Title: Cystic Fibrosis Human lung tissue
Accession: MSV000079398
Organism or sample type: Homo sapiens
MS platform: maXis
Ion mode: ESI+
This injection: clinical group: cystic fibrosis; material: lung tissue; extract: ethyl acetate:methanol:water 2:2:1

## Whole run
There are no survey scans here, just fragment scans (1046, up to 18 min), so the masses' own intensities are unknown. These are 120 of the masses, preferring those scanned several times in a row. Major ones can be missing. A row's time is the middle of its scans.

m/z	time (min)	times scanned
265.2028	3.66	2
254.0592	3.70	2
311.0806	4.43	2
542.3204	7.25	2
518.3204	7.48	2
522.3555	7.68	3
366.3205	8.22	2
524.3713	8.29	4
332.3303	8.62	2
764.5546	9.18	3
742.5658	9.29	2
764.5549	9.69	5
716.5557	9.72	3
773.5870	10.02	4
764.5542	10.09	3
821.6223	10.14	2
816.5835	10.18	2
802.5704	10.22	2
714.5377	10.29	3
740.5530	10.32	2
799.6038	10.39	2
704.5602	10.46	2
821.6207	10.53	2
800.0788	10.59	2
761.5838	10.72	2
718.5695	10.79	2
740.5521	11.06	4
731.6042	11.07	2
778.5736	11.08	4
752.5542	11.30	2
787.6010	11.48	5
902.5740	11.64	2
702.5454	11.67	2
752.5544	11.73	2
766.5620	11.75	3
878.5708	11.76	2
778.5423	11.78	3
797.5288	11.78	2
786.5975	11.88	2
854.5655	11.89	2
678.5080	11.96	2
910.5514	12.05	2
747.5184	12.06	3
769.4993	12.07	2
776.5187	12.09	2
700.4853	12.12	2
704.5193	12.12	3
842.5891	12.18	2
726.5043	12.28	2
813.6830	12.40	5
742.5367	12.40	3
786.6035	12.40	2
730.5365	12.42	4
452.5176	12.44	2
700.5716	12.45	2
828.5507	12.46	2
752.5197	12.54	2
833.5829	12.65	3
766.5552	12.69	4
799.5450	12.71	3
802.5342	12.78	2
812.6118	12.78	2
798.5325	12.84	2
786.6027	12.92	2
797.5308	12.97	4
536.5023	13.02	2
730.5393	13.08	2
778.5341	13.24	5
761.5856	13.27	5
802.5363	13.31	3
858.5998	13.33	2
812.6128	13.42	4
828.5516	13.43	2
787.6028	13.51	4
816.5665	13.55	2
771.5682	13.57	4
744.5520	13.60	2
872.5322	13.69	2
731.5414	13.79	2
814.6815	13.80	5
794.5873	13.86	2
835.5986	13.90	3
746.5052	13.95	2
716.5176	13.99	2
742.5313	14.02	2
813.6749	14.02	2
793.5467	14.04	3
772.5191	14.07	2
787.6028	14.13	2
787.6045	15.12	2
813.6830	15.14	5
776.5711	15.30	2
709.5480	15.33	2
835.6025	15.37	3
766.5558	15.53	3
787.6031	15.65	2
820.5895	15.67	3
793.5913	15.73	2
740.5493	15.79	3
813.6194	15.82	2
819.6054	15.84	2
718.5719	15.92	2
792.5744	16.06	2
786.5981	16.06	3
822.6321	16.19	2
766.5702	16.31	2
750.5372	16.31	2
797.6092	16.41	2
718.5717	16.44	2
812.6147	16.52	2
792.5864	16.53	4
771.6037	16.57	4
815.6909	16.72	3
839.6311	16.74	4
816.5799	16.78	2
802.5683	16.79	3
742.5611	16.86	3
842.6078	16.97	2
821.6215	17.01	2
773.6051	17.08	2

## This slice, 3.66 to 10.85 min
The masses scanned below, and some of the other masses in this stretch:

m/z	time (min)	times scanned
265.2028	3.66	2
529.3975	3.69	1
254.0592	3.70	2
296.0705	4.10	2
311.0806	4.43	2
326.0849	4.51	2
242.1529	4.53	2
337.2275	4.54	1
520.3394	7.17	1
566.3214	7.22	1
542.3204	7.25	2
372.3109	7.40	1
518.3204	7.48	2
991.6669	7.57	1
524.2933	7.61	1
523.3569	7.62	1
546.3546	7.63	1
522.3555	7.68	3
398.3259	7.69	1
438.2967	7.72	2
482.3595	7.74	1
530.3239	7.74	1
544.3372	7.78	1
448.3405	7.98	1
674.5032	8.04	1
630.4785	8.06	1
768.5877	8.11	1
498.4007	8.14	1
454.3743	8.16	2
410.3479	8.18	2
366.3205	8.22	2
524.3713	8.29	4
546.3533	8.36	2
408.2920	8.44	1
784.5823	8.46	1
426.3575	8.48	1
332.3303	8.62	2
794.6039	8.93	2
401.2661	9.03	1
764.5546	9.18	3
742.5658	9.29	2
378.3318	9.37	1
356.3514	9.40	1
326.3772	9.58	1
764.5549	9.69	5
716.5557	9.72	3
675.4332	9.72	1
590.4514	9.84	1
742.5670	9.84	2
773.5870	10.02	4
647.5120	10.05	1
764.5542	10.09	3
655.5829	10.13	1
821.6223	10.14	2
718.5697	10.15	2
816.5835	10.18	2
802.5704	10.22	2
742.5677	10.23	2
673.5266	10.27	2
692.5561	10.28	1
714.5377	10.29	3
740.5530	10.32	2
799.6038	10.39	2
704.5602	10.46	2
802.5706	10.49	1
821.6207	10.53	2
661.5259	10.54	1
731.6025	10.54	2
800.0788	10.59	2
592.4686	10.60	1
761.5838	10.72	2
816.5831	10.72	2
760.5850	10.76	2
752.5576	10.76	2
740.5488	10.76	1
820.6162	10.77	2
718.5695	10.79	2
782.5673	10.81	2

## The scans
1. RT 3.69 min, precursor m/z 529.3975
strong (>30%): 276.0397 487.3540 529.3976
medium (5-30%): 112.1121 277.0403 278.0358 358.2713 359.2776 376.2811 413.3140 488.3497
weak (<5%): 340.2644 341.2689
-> The ion is C32H53N2O4+.

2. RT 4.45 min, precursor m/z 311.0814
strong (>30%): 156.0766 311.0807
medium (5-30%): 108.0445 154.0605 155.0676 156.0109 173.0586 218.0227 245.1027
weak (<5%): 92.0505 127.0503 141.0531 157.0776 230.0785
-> Likely Sulfadimethoxine, COc1cc(NS(=O)(=O)c2ccc(N)cc2)nc(OC)n1 (C12H14N4O4S, [M+H]+). Class: Benzene and substituted derivatives.
Fragment ions: m/z 311.0807 precursor; m/z 245.1027 C12H13N4O2+ loss of H2O2S; m/z 218.0227 C6H8N3O4S+ (*S(=O)(=O)Nc1cc(OC)nc(OC)n1); m/z 156.0766 C6H10N3O2+ (*Nc1cc(OC)nc(OC)n1); m/z 156.0109 C6H6NO2S+ (*S(=O)(=O)c1ccc(N)cc1); m/z 154.0605 C6H8N3O2+ (*Nc1cc(OC)nc(OC)n1); m/z 127.0503 C5H7N2O2+ loss of C7H8N2O2S; m/z 108.0445 C6H6NO+; m/z 92.0505 C6H6N+ (*c1ccc(N)cc1)
Structure candidates for C12H14N4O4S [M+H]+, most likely first: Sulfadimethoxine, COc1cc(NS(=O)(=O)c2ccc(N)cc2)nc(OC)n1 77%; sulphamoprine, COc1cc(OC)nc(NS(=O)(=O)c2ccc(N)cc2)n1 9%; Sulfadoxine, COc1ncnc(NS(=O)(=O)c2ccc(N)cc2)c1OC 5%; something else 9%

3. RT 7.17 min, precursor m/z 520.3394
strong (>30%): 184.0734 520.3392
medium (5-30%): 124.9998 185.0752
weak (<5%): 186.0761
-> Likely formula C26H50NO7P ([M+H]+, ion C26H51NO7P+). Class: Glycerophospholipids.

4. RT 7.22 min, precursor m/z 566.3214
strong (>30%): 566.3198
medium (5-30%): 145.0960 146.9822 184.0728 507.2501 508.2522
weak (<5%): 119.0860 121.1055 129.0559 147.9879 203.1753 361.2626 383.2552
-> Likely formula C28H50NO7P ([M+Na]+, ion C28H50NNaO7P+). Class: Glycerophospholipids.
Fragment ions: m/z 566.3198 precursor; m/z 507.2501 C25H41NaO7P+ loss of C3H9N; m/z 119.0860 C9H11+

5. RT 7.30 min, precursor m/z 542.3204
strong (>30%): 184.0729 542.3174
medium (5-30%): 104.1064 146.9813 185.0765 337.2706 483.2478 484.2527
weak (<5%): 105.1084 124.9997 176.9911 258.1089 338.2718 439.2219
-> Elutes with scan 3, and the two masses fit one molecule, C26H50NO7P, as [M+H]+ there and [M+Na]+ here. So this ion is probably C26H50NNaO7P+.
Fragment ions: m/z 542.3174 precursor; m/z 483.2478 C23H41NaO7P+ loss of C3H9N; m/z 104.1064 C5H14NO+

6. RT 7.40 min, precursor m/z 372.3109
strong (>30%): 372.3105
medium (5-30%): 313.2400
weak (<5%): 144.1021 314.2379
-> The ion is C21H42NO4+. A better scan would help confirm this.

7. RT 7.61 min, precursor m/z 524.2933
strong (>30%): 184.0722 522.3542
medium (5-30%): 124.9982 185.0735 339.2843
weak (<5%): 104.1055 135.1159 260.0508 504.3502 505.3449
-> Likely formula C24H46NO9P ([M+H]+, ion C24H47NO9P+).

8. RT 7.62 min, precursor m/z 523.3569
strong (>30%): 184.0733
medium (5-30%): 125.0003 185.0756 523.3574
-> The ion is C26H53NO7P+. Class: Glycerophospholipids. What was isolated is the M+1 isotope of that ion.

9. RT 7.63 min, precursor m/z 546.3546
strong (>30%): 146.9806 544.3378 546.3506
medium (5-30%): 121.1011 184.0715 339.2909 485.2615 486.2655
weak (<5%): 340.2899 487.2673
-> The ion is C28H53NO7P+.

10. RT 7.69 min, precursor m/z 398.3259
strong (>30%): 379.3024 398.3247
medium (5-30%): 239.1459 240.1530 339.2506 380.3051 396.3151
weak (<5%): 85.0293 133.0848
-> Mass differences fit C3H9N to 339.2506.

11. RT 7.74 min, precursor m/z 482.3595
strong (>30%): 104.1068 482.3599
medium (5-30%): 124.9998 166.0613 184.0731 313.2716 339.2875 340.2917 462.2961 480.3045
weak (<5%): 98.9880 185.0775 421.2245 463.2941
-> Tentatively the lipid LPC O-16:0 (C24H52NO6P, [M+H]+).
Fragment ions: m/z 482.3599 precursor; m/z 339.2875 C21H39O3+; m/z 313.2716 C19H37O3+; m/z 166.0613 C5H13NO3P+; m/z 104.1068 C5H14NO+

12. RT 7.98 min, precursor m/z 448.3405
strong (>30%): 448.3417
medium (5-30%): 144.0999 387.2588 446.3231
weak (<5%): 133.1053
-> Ion formula probably C27H46NO4+. A better scan would help confirm this.

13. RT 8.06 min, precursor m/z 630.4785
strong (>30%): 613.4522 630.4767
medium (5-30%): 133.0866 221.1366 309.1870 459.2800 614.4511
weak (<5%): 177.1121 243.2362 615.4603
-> Ion formula probably C31H68NO11+.
Fragment ions: m/z 630.4767 precursor; m/z 614.4511 C30H64NO11+ loss of CH4; m/z 613.4522 C31H65O11+ loss of NH3; m/z 459.2800 C20H43O11+ loss of C11H25N; m/z 309.1870 C21H25O2+; m/z 221.1366 C10H21O5+; m/z 177.1121 C8H17O4+; m/z 133.0866 C6H13O3+

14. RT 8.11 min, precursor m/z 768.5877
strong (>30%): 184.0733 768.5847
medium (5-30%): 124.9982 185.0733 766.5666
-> Likely formula C44H82NO7P ([M+H]+, ion C44H83NO7P+).

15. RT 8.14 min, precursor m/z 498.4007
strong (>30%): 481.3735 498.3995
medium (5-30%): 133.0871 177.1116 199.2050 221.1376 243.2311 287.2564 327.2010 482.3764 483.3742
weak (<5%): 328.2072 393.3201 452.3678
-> [M+NH4]+ of C25H52O8; a weak lead is CCCCCCCCCCCOCCOCCOCCOCCOCCOCCOCCO or something close to it.
Fragment ions: m/z 498.3995 precursor; m/z 481.3735 C25H53O8+ loss of NH3; m/z 393.3201 C21H45O6+ loss of C4H11NO2; m/z 327.2010 C14H31O8+ loss of C11H25N; m/z 243.2311 C15H31O2+; m/z 221.1376 C10H21O5+; m/z 199.2050 C13H27O+; m/z 177.1116 C8H17O4+

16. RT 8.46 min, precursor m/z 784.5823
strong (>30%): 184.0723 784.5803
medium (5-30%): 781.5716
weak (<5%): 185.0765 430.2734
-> Likely formula C44H82NO8P ([M+H]+, ion C44H83NO8P+). Class: Glycerophospholipids.

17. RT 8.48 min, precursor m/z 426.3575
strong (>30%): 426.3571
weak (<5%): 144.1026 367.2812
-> Ion formula probably C25H48NO4+. Class: Fatty Acyls. A better scan would help confirm this.
Fragment ions: m/z 426.3571 precursor; m/z 367.2812 C22H39O4+ loss of C3H9N; m/z 144.1026 C7H14NO2+

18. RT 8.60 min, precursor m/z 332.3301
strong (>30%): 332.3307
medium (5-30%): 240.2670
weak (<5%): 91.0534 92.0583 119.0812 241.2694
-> Likely Benzyl-dimethyl-tetradecylammonium, CCCCCCCCCCCCCC[N+](C)(C)Cc1ccccc1 or a close isomer (C23H42N, [M]+).
Fragment ions: m/z 332.3307 precursor; m/z 240.2670 C16H34N+ loss of C7H8; m/z 91.0534 C7H7+
Structure candidates, most likely first: Benzyl-dimethyl-tetradecylammonium, CCCCCCCCCCCCCC[N+](C)(C)Cc1ccccc1 as [M]+ 44%; N-benzylhexadecan-1-amine, CCCCCCCCCCCCCCCCNCc1ccccc1 as [M+H]+ 4%; Piptamine(antibiotic), CCCCCCCCCCCCCCCN(C)Cc1ccccc1 as [M+H]+ 4%; something else 48%

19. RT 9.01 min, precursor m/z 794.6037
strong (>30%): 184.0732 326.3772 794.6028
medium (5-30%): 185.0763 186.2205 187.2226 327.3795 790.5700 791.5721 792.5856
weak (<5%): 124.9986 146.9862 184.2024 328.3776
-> Likely formula C46H84NO7P ([M+H]+, ion C46H85NO7P+). Class: Glycerophospholipids.
Fragment ions: m/z 794.6028 precursor; m/z 326.3772 C22H48N+; m/z 186.2205 C12H28N+

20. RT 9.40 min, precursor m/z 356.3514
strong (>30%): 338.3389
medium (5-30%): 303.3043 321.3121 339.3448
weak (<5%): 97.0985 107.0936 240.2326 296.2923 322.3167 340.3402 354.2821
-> Mass differences fit H2O to 338.3389, H2O + NH3 to 321.3121. Ranked ion formulas (unconfirmed): C22H46NO2+ 0.93. If right, neutral C22H45NO2, [M+H]+. If C22H46NO2+: fragment formulas: 338.3389 C22H44NO+, 321.3121 C22H41O+, 303.3043 C22H39+, 240.2326 C15H30NO+.

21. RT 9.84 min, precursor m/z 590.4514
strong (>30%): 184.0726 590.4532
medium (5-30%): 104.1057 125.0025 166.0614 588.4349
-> Tentatively the lipid LPC O-24:2 (C32H64NO6P, [M+H]+).
Fragment ions: m/z 590.4532 precursor; m/z 166.0614 C5H13NO3P+; m/z 104.1057 C5H14NO+

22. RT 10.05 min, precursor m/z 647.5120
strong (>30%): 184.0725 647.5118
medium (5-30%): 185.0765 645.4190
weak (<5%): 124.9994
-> Likely formula C35H71N2O6P ([M+H]+, ion C35H72N2O6P+). Class: Sphingolipids.

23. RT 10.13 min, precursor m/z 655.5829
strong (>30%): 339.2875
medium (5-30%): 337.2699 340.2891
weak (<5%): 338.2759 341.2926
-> The ion is C38H80NaO6+.

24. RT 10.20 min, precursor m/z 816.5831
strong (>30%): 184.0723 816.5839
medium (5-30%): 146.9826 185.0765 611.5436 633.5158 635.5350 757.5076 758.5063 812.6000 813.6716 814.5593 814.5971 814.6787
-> Ion formula probably C46H84NNaO7P+. Class: Glycerophospholipids. A better scan would help confirm this.
Fragment ions: m/z 816.5839 precursor; m/z 758.5063 C42H74NNaO7P+ loss of C4H10; m/z 757.5076 C43H75NaO7P+ loss of C3H9N

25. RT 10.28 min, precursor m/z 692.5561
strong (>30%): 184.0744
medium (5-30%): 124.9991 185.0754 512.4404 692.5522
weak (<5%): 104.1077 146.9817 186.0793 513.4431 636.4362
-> Likely formula C38H78NO7P ([M+H]+, ion C38H79NO7P+). A better scan would help confirm this.

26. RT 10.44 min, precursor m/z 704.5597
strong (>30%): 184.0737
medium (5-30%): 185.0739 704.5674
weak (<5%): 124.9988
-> Tentatively the lipid PC O-31:1 (C39H78NO7P, [M+H]+).

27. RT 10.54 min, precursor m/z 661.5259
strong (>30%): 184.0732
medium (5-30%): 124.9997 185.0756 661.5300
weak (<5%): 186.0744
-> Likely formula C36H73N2O6P ([M+H]+, ion C36H74N2O6P+). Class: Sphingolipids.

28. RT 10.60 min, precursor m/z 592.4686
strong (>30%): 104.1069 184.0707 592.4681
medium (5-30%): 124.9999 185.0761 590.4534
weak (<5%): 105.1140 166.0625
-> Tentatively the lipid LPC O-24:1 (C32H66NO6P, [M+H]+).

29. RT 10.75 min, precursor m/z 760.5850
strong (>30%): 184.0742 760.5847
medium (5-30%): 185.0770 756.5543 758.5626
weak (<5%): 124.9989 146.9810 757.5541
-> Likely formula C42H82NO8P ([M+H]+, ion C42H83NO8P+). Class: Glycerophospholipids.

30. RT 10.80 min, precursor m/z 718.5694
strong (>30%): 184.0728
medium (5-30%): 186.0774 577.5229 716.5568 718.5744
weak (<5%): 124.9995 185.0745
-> Likely formula C40H80NO7P ([M+H]+, ion C40H81NO7P+).
Fragment ions: m/z 718.5744 precursor; m/z 577.5229 C37H69O4+

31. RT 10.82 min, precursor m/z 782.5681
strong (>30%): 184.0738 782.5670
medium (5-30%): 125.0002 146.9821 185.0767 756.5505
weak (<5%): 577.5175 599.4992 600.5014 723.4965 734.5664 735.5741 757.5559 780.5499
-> The ion is C42H82NNaO8P+.

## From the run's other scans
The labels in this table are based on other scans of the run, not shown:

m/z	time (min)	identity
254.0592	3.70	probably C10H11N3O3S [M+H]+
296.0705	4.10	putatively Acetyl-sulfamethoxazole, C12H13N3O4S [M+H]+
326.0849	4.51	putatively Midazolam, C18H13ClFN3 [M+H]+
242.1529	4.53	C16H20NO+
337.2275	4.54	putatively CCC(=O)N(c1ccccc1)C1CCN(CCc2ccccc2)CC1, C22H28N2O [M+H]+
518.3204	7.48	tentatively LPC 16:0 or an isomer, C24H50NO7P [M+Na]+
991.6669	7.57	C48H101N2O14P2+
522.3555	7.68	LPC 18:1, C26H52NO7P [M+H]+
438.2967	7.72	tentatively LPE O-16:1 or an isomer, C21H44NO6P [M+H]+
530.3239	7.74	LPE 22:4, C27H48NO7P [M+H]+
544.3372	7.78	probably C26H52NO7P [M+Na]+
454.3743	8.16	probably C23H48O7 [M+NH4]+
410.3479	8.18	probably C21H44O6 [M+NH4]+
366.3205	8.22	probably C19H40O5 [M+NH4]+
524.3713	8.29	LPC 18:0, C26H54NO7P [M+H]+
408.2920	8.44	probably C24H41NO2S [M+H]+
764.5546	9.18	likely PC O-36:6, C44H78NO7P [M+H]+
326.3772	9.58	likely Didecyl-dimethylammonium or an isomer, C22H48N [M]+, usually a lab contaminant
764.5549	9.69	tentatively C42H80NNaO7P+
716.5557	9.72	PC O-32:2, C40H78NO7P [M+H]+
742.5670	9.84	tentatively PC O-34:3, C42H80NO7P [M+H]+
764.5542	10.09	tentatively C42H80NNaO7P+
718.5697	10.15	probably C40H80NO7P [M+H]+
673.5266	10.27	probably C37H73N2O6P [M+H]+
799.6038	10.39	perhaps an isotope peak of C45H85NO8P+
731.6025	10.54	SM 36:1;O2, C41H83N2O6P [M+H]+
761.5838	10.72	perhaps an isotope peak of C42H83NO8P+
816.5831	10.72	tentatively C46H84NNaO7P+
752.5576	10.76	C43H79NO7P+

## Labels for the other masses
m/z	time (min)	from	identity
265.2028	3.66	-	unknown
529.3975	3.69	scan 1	probably C32H53N2O4+
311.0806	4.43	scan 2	likely Sulfadimethoxine, C12H14N4O4S [M+H]+, often an added standard
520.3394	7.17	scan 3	probably C26H50NO7P [M+H]+
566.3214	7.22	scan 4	probably C28H50NO7P [M+Na]+
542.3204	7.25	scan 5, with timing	probably [M+Na]+ of the molecule that gives 520.3394 (C26H50NO7P)
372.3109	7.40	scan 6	probably C21H42NO4+
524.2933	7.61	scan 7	probably C24H46NO9P [M+H]+
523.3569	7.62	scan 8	perhaps an isotope peak of C26H53NO7P+
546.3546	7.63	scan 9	probably C28H53NO7P+
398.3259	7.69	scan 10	unknown
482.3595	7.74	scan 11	tentatively LPC O-16:0, C24H52NO6P [M+H]+
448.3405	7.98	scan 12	tentatively C27H46NO4+
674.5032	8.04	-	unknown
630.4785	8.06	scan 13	tentatively C31H68NO11+
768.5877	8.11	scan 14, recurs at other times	probably C44H82NO7P [M+H]+ (perhaps background, or a peak's tail)
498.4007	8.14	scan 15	tentatively CCCCCCCCCCCOCCOCCOCCOCCOCCOCCOCCO or an isomer, C25H52O8 [M+NH4]+, usually a lab contaminant
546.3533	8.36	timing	probably [M+Na]+ of the molecule that gives 524.3713 (LPC 18:0)
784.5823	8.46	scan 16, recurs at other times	probably C44H82NO8P [M+H]+ (perhaps background, or a peak's tail)
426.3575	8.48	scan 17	tentatively C25H48NO4+
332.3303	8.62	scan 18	likely Benzyl-dimethyl-tetradecylammonium or an isomer, C23H42N [M]+, usually a lab contaminant
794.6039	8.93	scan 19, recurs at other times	probably C46H84NO7P [M+H]+ (perhaps background, or a peak's tail)
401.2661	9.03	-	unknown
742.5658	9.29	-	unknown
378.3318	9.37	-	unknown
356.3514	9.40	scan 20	unknown
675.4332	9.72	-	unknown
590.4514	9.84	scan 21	tentatively LPC O-24:2, C32H64NO6P [M+H]+
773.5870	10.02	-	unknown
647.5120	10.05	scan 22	probably C35H71N2O6P [M+H]+
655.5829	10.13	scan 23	C38H80NaO6+
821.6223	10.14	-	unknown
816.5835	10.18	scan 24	tentatively C46H84NNaO7P+
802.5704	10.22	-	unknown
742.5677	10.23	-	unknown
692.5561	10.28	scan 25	probably C38H78NO7P [M+H]+
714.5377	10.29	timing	probably [M+Na]+ of the molecule that gives 692.5561 (C38H78NO7P)
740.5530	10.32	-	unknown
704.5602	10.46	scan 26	tentatively PC O-31:1, C39H78NO7P [M+H]+
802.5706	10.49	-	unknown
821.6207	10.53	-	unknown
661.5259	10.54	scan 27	probably C36H73N2O6P [M+H]+
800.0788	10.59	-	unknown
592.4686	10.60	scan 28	tentatively LPC O-24:1, C32H66NO6P [M+H]+
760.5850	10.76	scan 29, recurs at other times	probably C42H82NO8P [M+H]+ (perhaps background, or a peak's tail)
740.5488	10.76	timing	probably [M+Na]+ of the molecule that gives 718.5695 (C40H80NO7P)
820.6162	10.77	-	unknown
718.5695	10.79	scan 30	probably C40H80NO7P [M+H]+
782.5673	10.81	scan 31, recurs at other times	C42H82NNaO8P+ (perhaps background, or a peak's tail)

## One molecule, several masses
- At 7.17 min, 2 masses probably come from one molecule, C26H50NO7P: 520.3394 [M+H]+ and 542.3204 [M+Na]+.
- At 8.29 min, 2 masses probably come from one molecule, LPC 18:0 (C26H54NO7P): 524.3713 [M+H]+ and 546.3533 [M+Na]+.
- At 10.28 min, 2 masses probably come from one molecule, C38H78NO7P: 692.5561 [M+H]+ and 714.5377 [M+Na]+.
- At 10.79 min, 2 masses probably come from one molecule, C40H80NO7P: 718.5695 [M+H]+ and 740.5488 [M+Na]+.